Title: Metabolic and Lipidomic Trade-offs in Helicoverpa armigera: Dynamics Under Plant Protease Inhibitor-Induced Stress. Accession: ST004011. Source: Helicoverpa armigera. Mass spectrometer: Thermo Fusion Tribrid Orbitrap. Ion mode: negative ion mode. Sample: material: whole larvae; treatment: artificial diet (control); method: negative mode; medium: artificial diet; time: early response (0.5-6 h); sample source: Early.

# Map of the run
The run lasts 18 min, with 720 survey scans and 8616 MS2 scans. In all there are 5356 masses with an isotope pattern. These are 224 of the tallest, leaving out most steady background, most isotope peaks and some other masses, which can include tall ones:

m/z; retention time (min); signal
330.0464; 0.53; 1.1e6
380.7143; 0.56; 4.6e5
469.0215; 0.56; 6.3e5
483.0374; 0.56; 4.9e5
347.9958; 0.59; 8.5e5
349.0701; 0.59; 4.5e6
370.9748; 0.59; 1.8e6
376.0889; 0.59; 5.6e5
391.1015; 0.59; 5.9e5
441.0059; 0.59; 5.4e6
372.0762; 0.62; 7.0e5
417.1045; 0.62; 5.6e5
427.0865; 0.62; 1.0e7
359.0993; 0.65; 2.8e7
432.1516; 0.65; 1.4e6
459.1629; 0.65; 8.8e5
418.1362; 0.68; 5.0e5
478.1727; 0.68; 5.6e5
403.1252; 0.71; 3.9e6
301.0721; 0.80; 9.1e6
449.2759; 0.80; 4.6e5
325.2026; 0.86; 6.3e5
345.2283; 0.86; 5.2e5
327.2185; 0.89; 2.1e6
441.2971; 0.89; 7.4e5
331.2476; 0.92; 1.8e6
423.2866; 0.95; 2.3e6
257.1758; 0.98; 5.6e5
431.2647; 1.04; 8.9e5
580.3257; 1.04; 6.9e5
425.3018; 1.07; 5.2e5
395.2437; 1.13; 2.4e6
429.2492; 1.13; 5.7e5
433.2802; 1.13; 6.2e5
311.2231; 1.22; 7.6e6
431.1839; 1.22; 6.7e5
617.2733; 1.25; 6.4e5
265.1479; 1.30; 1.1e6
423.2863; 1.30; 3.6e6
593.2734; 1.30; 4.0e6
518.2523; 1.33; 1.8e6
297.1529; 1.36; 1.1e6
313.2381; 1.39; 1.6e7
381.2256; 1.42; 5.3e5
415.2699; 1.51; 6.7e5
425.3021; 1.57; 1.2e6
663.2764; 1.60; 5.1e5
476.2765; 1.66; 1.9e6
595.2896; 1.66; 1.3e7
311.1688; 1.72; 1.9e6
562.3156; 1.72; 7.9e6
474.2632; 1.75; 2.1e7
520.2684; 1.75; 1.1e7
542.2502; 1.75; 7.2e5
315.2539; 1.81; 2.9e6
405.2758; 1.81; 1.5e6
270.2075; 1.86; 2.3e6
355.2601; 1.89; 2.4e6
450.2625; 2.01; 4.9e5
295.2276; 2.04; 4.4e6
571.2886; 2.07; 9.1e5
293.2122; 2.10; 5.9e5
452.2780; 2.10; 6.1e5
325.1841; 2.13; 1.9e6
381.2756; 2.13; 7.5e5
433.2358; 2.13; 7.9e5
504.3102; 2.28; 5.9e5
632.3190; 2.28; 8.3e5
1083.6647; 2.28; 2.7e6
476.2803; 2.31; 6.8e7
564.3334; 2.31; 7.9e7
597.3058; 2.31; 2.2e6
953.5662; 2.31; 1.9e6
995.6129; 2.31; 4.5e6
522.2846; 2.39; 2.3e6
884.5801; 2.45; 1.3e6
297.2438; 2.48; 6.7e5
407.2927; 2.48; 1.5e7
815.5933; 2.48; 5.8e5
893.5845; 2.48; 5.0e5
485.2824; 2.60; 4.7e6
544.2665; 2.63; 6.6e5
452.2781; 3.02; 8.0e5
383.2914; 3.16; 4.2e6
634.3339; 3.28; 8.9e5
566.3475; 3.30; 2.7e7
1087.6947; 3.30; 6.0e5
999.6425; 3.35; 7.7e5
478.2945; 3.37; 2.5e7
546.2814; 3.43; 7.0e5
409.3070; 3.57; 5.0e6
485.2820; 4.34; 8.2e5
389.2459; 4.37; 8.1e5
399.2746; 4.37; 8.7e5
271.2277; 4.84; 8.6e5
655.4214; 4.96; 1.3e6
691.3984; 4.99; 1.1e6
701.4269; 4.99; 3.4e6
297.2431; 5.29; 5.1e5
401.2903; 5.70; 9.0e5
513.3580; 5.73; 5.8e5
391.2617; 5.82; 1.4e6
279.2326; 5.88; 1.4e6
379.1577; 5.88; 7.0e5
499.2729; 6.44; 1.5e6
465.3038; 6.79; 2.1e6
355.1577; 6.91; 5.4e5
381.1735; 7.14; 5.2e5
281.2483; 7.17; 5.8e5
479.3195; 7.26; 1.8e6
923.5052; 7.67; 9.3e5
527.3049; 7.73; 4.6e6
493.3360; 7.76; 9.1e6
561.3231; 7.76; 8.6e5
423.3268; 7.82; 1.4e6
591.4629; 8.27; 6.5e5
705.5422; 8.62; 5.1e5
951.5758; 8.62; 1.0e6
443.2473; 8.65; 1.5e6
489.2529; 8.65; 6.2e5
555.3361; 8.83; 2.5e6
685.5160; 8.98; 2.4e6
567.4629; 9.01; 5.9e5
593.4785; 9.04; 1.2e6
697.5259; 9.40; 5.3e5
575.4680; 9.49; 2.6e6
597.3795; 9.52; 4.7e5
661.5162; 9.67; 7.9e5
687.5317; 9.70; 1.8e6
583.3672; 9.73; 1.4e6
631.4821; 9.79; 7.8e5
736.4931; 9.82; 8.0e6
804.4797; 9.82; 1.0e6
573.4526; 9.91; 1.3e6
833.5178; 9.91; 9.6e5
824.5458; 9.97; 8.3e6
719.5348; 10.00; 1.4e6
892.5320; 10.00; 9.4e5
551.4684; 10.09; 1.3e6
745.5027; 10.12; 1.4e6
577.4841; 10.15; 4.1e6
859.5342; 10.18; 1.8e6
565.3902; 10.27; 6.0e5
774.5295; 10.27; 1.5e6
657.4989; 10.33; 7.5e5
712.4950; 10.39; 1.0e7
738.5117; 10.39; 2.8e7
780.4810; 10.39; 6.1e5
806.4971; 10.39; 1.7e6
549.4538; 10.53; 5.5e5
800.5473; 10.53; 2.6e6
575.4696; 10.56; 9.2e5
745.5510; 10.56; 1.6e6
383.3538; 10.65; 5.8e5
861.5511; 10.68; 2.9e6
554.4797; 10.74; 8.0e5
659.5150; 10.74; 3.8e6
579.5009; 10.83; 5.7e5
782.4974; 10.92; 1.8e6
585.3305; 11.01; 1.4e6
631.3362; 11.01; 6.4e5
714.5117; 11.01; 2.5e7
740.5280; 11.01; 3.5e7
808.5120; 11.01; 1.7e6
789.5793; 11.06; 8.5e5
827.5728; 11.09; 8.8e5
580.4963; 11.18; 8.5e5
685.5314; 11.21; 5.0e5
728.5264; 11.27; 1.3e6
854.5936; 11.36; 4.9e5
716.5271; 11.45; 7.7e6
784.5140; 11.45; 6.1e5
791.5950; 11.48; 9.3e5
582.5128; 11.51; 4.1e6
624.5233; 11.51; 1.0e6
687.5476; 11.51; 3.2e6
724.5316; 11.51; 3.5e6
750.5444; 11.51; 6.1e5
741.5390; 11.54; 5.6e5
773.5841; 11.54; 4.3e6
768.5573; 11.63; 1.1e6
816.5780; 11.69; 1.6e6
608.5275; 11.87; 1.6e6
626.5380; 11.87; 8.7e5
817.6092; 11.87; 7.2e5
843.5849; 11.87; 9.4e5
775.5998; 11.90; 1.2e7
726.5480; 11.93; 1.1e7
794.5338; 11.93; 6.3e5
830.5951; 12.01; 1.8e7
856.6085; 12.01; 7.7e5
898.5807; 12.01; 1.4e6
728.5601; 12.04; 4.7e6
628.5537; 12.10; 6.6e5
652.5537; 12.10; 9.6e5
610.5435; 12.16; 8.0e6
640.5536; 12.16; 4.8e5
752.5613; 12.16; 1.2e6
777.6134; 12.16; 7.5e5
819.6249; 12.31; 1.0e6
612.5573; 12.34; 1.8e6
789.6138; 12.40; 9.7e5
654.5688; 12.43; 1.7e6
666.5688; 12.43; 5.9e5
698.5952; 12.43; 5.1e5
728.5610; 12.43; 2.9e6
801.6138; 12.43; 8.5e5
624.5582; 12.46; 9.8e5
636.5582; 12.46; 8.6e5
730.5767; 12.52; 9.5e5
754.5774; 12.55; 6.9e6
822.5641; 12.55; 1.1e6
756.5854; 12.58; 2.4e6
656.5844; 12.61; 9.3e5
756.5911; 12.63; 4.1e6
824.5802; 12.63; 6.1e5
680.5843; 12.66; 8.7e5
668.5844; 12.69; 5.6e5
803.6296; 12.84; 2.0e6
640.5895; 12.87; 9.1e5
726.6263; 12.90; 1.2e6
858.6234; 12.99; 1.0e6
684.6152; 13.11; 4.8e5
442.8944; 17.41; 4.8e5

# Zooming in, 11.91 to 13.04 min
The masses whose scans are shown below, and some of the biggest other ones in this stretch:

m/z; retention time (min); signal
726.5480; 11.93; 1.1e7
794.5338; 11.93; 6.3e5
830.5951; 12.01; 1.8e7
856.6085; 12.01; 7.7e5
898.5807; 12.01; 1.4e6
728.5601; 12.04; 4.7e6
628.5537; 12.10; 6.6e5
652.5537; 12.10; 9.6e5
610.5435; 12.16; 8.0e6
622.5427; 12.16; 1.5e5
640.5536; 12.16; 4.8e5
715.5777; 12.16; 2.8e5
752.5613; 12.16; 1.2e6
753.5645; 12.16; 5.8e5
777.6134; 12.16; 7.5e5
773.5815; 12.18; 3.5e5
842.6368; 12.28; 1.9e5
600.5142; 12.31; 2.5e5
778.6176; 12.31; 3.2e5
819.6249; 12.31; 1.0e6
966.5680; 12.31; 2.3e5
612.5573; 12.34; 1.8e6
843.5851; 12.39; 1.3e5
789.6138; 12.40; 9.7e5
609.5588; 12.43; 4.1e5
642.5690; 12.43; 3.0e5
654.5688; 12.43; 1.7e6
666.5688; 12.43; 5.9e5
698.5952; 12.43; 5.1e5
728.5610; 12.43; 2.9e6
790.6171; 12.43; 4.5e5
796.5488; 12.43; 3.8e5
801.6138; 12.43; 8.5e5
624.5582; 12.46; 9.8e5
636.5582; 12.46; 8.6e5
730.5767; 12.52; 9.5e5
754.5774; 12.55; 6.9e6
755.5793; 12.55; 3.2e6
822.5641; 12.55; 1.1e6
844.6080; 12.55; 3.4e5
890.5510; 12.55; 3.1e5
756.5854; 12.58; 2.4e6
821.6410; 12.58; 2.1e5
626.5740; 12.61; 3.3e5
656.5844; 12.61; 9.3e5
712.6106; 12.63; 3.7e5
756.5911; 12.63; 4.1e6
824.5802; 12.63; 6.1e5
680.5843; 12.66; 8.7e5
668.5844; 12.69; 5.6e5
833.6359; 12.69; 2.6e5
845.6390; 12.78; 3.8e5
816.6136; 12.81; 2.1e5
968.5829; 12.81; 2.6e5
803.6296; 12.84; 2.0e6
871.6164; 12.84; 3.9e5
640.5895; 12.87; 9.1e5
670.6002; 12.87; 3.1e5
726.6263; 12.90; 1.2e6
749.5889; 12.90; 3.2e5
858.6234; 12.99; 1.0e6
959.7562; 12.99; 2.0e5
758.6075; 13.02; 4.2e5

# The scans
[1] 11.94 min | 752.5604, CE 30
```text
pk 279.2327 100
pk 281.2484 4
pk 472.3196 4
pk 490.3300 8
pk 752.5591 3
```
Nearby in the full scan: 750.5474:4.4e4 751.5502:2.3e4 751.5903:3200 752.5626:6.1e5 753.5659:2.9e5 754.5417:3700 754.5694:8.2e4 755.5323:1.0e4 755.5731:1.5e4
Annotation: A weak lead: PE O-38:4, C43H80NO7P, [M-H]-.
Peaks: m/z 279.2327 C18H31O2- | m/z 490.3300 C25H49NO6P- | m/z 752.5591 precursor

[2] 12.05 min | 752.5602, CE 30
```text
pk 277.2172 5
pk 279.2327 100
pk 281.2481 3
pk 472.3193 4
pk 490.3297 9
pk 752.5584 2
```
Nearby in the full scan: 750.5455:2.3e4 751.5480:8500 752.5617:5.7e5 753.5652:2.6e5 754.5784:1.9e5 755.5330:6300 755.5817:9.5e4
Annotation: A weak lead: PE O-38:4, C43H80NO7P, [M-H]-.
Peaks: m/z 277.2172 C18H29O2- | m/z 279.2327 C18H31O2- | m/z 490.3297 C25H49NO6P- | m/z 752.5584 precursor

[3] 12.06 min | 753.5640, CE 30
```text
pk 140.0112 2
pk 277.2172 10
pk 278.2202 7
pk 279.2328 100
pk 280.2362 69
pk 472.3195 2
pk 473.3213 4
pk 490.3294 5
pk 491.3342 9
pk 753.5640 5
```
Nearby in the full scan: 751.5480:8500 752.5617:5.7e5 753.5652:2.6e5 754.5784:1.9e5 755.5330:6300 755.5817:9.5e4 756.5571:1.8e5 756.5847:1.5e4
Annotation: A weak lead: PE O-38:4, C43H80NO7P, [M-H]-. The selected precursor is its M+1 isotope peak.

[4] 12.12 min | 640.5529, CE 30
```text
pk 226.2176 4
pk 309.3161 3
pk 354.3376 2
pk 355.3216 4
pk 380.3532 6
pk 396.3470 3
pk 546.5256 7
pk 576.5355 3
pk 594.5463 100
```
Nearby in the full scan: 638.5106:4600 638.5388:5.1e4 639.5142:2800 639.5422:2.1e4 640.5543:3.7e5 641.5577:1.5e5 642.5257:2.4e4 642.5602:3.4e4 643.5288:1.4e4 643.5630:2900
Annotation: The ion is C38H74NO6-.
Peaks: m/z 380.3532 C24H46NO2- | m/z 546.5256 C36H68NO2- loss of C2H6O4 | m/z 594.5463 C37H72NO4- loss of CH2O2

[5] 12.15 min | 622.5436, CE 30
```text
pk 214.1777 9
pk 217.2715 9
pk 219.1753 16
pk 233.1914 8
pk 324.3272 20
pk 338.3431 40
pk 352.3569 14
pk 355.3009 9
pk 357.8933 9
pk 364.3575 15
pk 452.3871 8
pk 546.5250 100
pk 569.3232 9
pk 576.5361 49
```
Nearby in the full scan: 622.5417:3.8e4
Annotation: The ion is C38H72NO5-. Class: Fatty Acyls.
Peaks: m/z 219.1753 C15H23O- | m/z 233.1914 C16H25O- | m/z 324.3272 C21H42NO- | m/z 338.3431 C22H44NO- | m/z 352.3569 C23H46NO- | m/z 364.3575 C24H46NO- | m/z 546.5250 C36H68NO2- loss of C2H4O3 | m/z 576.5361 C37H70NO3- loss of CH2O2

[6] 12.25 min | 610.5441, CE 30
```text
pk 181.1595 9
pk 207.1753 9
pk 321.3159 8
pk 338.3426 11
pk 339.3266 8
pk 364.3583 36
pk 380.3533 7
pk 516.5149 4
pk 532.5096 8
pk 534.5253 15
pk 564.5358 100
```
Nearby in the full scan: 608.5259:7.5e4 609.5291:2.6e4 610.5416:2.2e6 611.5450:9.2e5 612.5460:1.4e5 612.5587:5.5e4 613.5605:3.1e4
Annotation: The ion is C37H72NO5-.
Peaks: m/z 181.1595 C12H21O- | m/z 207.1753 C14H23O- | m/z 321.3159 C22H41O- | m/z 338.3426 C22H44NO- | m/z 339.3266 C22H43O2- | m/z 364.3583 C24H46NO- | m/z 380.3533 C24H46NO2- | m/z 532.5096 C35H66NO2- loss of C2H6O3 | m/z 534.5253 C35H68NO2- loss of C2H4O3 | m/z 564.5358 C36H70NO3- loss of CH2O2

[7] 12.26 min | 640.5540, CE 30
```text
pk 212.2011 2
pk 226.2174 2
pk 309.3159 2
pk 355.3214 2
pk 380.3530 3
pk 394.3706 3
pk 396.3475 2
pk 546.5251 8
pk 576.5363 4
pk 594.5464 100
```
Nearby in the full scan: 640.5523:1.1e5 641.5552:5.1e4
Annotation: The ion is C38H74NO6-.
Peaks: m/z 546.5251 C36H68NO2- loss of C2H6O4 | m/z 594.5464 C37H72NO4- loss of CH2O2

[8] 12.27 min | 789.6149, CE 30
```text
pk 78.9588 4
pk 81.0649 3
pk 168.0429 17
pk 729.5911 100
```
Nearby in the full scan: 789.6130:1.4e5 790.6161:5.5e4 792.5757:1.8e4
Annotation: SM 37:1;O2, C42H85N2O6P, [M+HCOO]-; sphingomyelin by its class-specific fragments. Sum composition; the individual chains are not resolved.
Peaks: m/z 78.9588 O3P- | m/z 168.0429 C4H11NO4P- | m/z 729.5911 C41H82N2O6P- loss of C2H4O2

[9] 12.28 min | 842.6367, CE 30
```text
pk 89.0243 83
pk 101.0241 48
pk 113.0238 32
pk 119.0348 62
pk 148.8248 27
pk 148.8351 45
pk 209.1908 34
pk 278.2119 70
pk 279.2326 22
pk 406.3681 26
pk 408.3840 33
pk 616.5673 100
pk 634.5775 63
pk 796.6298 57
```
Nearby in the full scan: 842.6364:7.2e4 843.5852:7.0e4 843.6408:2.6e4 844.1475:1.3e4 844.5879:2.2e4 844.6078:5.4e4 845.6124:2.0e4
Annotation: The ion is C47H88NO11-.
Peaks: m/z 89.0243 C3H5O3- | m/z 101.0241 C4H5O3- | m/z 113.0238 C5H5O3- | m/z 119.0348 C4H7O4- | m/z 209.1908 C14H25O- | m/z 278.2119 C17H28NO2- | m/z 279.2326 C18H31O2- | m/z 406.3681 C26H48NO2- | m/z 408.3840 C26H50NO2- | m/z 616.5673 C40H74NO3- | m/z 634.5775 C40H76NO4- | m/z 796.6298 C46H86NO9- loss of CH2O2

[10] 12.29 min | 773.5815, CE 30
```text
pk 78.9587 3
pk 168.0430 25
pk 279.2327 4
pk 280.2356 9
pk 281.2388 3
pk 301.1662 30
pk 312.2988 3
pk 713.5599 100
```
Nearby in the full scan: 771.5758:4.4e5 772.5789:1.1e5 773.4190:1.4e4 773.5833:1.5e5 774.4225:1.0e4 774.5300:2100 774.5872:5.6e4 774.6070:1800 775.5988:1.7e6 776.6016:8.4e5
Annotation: SM 36:2;O2, C41H81N2O6P, [M+HCOO]-; sphingomyelin by its class-specific fragments.
Peaks: m/z 168.0430 C4H11NO4P- | m/z 279.2327 C18H31O2- | m/z 713.5599 C40H78N2O6P- loss of C2H4O2

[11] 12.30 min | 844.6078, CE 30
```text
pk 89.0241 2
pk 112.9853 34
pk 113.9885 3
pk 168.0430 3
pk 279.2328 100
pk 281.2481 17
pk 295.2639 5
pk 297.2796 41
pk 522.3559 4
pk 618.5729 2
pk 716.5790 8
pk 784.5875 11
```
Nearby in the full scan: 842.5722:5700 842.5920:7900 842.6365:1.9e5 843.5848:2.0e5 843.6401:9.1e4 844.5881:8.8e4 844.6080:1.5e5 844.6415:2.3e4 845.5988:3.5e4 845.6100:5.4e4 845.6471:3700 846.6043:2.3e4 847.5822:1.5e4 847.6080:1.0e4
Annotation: The fragments point to phosphatidylcholine: PC 18:2_19:0, C45H86NO8P, [M+HCOO]-. Chain lengths come from the fragments; sn-positions and double-bond positions are open.
Peaks: m/z 279.2328 C18H31O2- | m/z 281.2481 C18H33O2- | m/z 295.2639 C19H35O2- | m/z 297.2796 C19H37O2- | m/z 784.5875 C44H83NO8P- loss of C2H4O2

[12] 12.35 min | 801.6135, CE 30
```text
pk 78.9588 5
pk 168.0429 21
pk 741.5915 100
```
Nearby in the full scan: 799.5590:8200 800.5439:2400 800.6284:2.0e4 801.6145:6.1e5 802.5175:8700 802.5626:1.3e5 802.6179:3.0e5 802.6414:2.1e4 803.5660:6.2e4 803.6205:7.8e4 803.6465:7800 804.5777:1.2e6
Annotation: Ion C44H86N2O8P-, likely [M+HCOO]- of C43H85N2O6P; structure open.
Peaks: m/z 78.9588 O3P- | m/z 168.0429 C4H11NO4P- | m/z 741.5915 C42H82N2O6P- loss of C2H4O2

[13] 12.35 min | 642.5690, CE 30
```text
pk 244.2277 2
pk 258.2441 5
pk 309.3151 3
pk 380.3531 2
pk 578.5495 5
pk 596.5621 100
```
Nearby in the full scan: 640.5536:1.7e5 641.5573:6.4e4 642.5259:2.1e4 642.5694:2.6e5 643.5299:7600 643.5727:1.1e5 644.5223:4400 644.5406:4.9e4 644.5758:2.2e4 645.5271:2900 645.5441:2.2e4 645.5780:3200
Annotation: The ion is C38H76NO6-.
Peaks: m/z 258.2441 C15H32NO2- | m/z 578.5495 C37H72NO3- loss of CH2O2 + H2O | m/z 596.5621 C37H74NO4- loss of CH2O2

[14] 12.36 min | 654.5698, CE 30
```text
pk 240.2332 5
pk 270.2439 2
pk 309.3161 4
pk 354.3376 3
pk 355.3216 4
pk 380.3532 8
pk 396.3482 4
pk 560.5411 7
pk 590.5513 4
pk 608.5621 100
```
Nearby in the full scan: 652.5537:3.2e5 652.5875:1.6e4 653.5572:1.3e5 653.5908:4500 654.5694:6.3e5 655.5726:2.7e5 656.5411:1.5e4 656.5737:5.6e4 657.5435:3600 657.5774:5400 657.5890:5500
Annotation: The ion is C39H76NO6-.
Peaks: m/z 240.2332 C15H30NO- | m/z 309.3161 C21H41O- | m/z 355.3216 C22H43O3- | m/z 380.3532 C24H46NO2- | m/z 396.3482 C24H46NO3- | m/z 560.5411 C37H70NO2- loss of C2H6O4 | m/z 608.5621 C38H74NO4- loss of CH2O2

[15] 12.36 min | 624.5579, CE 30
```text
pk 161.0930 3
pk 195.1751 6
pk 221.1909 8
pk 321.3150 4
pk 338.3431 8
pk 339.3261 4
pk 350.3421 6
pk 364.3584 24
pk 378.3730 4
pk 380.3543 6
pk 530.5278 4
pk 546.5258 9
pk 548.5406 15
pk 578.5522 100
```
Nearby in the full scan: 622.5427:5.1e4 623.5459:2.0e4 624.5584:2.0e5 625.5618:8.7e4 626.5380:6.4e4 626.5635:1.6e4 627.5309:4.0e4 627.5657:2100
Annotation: The ion is C38H74NO5-.
Peaks: m/z 195.1751 C13H23O- | m/z 221.1909 C15H25O- | m/z 321.3150 C22H41O- | m/z 338.3431 C22H44NO- | m/z 339.3261 C22H43O2- | m/z 350.3421 C23H44NO- | m/z 364.3584 C24H46NO- | m/z 380.3543 C24H46NO2- | m/z 546.5258 C36H68NO2- loss of C2H6O3 | m/z 548.5406 C36H70NO2- loss of C2H4O3 | m/z 578.5522 C37H72NO3- loss of CH2O2

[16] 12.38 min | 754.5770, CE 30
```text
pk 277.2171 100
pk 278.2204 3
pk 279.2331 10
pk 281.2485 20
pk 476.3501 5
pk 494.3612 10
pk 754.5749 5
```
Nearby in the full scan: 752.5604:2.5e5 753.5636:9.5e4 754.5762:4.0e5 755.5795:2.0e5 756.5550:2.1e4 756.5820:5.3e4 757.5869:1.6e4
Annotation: The ion is C43H81NO7P-.
Peaks: m/z 277.2171 C18H29O2- | m/z 279.2331 C18H31O2- | m/z 281.2485 C18H33O2- | m/z 476.3501 C25H51NO5P- | m/z 494.3612 C25H53NO6P- | m/z 754.5749 precursor

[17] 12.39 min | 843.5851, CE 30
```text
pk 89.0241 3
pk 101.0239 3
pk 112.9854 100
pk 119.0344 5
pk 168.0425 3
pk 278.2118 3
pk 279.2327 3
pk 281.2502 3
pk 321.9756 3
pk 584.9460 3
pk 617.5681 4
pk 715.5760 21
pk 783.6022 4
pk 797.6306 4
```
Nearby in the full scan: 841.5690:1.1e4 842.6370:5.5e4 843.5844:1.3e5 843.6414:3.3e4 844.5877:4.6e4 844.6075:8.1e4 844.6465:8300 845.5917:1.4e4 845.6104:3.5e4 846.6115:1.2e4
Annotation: The ion is C43H85N2NaO10P-. This ion alone may not settle the call.
Peaks: m/z 112.9854 C2H2NaO4- | m/z 119.0344 C4H7O4-

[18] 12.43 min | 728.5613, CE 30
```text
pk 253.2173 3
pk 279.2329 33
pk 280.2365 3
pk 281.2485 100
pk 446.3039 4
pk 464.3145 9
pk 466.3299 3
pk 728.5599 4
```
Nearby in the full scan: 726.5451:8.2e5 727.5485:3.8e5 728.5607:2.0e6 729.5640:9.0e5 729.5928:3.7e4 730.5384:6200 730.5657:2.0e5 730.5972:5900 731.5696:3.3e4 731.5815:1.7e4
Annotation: The ion is C41H79NO7P-. Class: Glycerophospholipids.
Peaks: m/z 279.2329 C18H31O2- | m/z 281.2485 C18H33O2- | m/z 464.3145 C23H47NO6P- | m/z 728.5599 precursor

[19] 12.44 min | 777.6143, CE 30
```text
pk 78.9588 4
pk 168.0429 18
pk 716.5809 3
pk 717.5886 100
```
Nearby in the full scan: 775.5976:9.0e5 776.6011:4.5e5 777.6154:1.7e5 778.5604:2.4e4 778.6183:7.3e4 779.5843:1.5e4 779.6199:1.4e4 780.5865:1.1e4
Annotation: Level 3: SM 36:0;O2 | C41H85N2O6P | [M+HCOO]-.
Peaks: m/z 168.0429 C4H11NO4P- | m/z 717.5886 C40H82N2O6P- loss of C2H4O2

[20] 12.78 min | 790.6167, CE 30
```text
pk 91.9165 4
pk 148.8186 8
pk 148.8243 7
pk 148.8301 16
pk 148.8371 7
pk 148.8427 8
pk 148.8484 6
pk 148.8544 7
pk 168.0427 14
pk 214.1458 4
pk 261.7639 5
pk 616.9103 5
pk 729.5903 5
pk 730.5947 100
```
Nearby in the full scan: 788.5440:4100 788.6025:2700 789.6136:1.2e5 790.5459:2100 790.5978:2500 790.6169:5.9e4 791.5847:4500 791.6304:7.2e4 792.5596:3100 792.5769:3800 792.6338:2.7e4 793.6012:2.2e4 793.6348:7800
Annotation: Best ion formula, uncertain: C43H86N2O8P-. The selected precursor is its M+1 isotope peak.

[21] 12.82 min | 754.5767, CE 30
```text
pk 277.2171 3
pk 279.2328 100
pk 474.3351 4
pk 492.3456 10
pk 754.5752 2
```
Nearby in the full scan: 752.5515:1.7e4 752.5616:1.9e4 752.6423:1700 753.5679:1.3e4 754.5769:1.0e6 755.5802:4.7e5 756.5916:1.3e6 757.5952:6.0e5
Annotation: Lipid PE O-38:3 (C43H82NO7P, [M-H]-); chains and positions are not fixed.
Peaks: m/z 279.2328 C18H31O2- | m/z 492.3456 C25H51NO6P- | m/z 754.5752 precursor

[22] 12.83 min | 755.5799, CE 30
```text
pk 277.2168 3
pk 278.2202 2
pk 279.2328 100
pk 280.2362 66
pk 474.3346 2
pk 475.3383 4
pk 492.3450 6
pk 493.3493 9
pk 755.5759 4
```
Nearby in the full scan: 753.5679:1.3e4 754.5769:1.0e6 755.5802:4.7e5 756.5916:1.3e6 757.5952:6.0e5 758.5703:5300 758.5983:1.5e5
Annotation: Likely the lipid PE O-38:3 (C43H82NO7P, [M-H]-). The selected precursor is its M+1 isotope peak.

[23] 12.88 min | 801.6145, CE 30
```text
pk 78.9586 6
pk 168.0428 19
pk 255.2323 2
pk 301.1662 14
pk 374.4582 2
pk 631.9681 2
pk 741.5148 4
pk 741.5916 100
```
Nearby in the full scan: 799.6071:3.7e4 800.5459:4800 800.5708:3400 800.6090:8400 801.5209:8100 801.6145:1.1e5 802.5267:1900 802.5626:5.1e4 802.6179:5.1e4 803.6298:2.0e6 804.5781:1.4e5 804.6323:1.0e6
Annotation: Fragments are those of a sphingomyelin. Mass fits SM 38:2;O2, C43H85N2O6P, as [M+HCOO]-.
Peaks: m/z 78.9586 O3P- | m/z 168.0428 C4H11NO4P- | m/z 741.5916 C42H82N2O6P- loss of C2H4O2

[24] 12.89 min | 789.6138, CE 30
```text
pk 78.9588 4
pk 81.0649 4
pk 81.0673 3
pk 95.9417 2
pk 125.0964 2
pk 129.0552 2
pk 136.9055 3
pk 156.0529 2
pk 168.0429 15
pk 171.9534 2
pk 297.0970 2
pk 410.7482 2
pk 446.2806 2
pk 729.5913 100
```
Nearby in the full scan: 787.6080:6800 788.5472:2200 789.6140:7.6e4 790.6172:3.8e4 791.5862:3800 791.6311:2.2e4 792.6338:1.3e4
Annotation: sphingomyelin; SM 37:1;O2; C42H85N2O6P; [M+HCOO]-. Sum composition; the individual chains are not resolved.
Peaks: m/z 78.9588 O3P- | m/z 168.0429 C4H11NO4P- | m/z 729.5913 C41H82N2O6P- loss of C2H4O2

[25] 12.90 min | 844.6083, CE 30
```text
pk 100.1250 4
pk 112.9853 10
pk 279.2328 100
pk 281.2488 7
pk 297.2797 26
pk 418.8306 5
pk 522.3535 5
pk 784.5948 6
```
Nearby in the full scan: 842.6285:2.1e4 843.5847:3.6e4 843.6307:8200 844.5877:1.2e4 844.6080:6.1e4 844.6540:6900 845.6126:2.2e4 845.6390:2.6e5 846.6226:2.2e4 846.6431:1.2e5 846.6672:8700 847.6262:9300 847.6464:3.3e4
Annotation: The ion is C46H87NO10P-.
Peaks: m/z 279.2328 C18H31O2- | m/z 281.2488 C18H33O2- | m/z 297.2797 C19H37O2- | m/z 522.3535 C26H53NO7P-

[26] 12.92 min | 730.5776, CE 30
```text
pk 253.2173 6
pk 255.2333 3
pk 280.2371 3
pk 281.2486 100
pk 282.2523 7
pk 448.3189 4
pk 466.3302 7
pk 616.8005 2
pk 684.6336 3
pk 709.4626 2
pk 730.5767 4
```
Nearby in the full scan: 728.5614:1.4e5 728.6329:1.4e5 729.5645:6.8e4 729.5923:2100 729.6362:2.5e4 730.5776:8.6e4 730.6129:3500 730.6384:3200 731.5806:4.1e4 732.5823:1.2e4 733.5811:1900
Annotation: Ion C41H81NO7P-, likely [M-H]- of C41H82NO7P; structure open. Class: Glycerophospholipids.
Peaks: m/z 253.2173 C16H29O2- | m/z 281.2486 C18H33O2- | m/z 466.3302 C23H49NO6P- | m/z 730.5767 precursor

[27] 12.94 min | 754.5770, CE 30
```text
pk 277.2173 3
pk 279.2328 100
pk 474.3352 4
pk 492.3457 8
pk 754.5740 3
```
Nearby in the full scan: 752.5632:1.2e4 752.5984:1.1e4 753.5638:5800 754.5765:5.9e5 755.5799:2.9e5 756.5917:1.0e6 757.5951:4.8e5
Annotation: Lipid PE O-38:3 (C43H82NO7P, [M-H]-); chains and positions are not fixed.
Peaks: m/z 279.2328 C18H31O2- | m/z 492.3457 C25H51NO6P- | m/z 754.5740 precursor

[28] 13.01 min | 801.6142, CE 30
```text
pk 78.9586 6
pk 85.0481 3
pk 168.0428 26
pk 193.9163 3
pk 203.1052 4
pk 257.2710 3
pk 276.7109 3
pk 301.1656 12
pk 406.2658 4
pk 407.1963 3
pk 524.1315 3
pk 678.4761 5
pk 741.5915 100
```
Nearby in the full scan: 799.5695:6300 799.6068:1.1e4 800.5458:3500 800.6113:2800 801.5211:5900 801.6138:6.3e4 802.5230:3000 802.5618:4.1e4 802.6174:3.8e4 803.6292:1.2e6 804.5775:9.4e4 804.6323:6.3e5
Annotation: Level 3: SM 38:2;O2 | C43H85N2O6P | [M+HCOO]-.
Peaks: m/z 78.9586 O3P- | m/z 168.0428 C4H11NO4P- | m/z 741.5915 C42H82N2O6P- loss of C2H4O2

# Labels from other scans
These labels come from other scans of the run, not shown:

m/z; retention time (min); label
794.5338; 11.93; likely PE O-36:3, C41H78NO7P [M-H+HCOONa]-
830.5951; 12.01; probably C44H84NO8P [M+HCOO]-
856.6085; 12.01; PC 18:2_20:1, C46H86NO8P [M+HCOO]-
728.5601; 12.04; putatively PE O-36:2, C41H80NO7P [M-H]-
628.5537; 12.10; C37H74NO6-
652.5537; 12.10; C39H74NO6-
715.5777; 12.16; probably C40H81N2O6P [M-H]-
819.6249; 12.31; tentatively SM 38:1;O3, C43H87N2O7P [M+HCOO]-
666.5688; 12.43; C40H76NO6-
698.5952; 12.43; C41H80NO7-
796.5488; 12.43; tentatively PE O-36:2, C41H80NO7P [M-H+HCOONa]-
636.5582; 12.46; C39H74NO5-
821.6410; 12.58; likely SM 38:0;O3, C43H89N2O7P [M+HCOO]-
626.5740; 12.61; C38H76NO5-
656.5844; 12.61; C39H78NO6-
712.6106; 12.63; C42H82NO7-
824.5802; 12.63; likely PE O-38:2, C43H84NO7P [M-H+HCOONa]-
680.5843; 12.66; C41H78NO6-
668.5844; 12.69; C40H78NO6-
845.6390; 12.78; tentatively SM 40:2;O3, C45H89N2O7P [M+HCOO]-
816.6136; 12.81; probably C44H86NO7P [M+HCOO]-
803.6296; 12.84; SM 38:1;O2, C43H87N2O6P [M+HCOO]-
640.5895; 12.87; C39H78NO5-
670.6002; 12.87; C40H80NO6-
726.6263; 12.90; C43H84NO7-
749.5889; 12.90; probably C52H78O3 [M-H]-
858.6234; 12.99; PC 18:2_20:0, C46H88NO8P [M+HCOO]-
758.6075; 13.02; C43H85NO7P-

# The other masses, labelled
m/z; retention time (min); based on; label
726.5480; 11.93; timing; probably [M-H]- of the molecule that gives 794.5338 (likely PE O-36:3)
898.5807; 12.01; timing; probably [M+HCOO+HCOONa]- of the molecule that gives 830.5951 (C44H84NO8P)
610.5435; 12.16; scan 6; C37H72NO5-
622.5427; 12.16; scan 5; C38H72NO5-
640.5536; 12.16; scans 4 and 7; C38H74NO6-
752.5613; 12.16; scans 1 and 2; tentatively PE O-38:4, C43H80NO7P [M-H]-
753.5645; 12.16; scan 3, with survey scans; probably an isotope peak of 752.5613
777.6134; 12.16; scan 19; SM 36:0;O2, C41H85N2O6P [M+HCOO]-
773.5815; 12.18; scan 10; SM 36:2;O2, C41H81N2O6P [M+HCOO]-
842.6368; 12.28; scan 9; C47H88NO11-
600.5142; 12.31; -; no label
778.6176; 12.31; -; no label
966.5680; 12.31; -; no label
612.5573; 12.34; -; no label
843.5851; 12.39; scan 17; probably C43H85N2NaO10P-
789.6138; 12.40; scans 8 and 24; SM 37:1;O2, C42H85N2O6P [M+HCOO]-
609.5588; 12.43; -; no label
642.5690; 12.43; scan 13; C38H76NO6-
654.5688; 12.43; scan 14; C39H76NO6-
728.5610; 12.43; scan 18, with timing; probably [M-H]- of the molecule that gives 796.5488 (tentatively PE O-36:2)
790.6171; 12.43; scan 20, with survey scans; probably an isotope peak of 789.6138
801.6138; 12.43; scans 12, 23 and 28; SM 38:2;O2, C43H85N2O6P [M+HCOO]-
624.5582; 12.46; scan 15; C38H74NO5-
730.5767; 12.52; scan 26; probably C41H82NO7P [M-H]-
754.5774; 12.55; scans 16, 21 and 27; PE O-38:3, C43H82NO7P [M-H]-
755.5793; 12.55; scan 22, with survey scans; probably an isotope peak of 754.5774
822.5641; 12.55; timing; probably [M-H+HCOONa]- of the molecule that gives 754.5774 (PE O-38:3)
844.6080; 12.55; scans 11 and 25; PC 18:2_19:0, C45H86NO8P [M+HCOO]-
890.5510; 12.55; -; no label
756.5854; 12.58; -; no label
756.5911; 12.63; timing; probably [M-H]- of the molecule that gives 824.5802 (likely PE O-38:2)
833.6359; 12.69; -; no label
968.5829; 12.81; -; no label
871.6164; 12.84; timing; probably [M+HCOO+HCOONa]- of the molecule that gives 803.6296 (SM 38:1;O2)
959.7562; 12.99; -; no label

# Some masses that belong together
- At 11.93 min, 2 masses probably come from one molecule, likely PE O-36:3 (C41H78NO7P): 794.5338 [M-H+HCOONa]- and 726.5480 [M-H]-.
- At 12.01 min, 2 masses probably come from one molecule, C44H84NO8P: 830.5951 [M+HCOO]- and 898.5807 [M+HCOO+HCOONa]-.
- At 12.43 min, 2 masses probably come from one molecule, tentatively PE O-36:2 (C41H80NO7P): 796.5488 [M-H+HCOONa]- and 728.5610 [M-H]-.
- At 12.55 min, 2 masses probably come from one molecule, PE O-38:3 (C43H82NO7P): 754.5774 [M-H]- and 822.5641 [M-H+HCOONa]-.
- At 12.63 min, 2 masses probably come from one molecule, likely PE O-38:2 (C43H84NO7P): 824.5802 [M-H+HCOONa]- and 756.5911 [M-H]-.
- At 12.84 min, 2 masses probably come from one molecule, SM 38:1;O2 (C43H87N2O6P): 803.6296 [M+HCOO]- and 871.6164 [M+HCOO+HCOONa]-.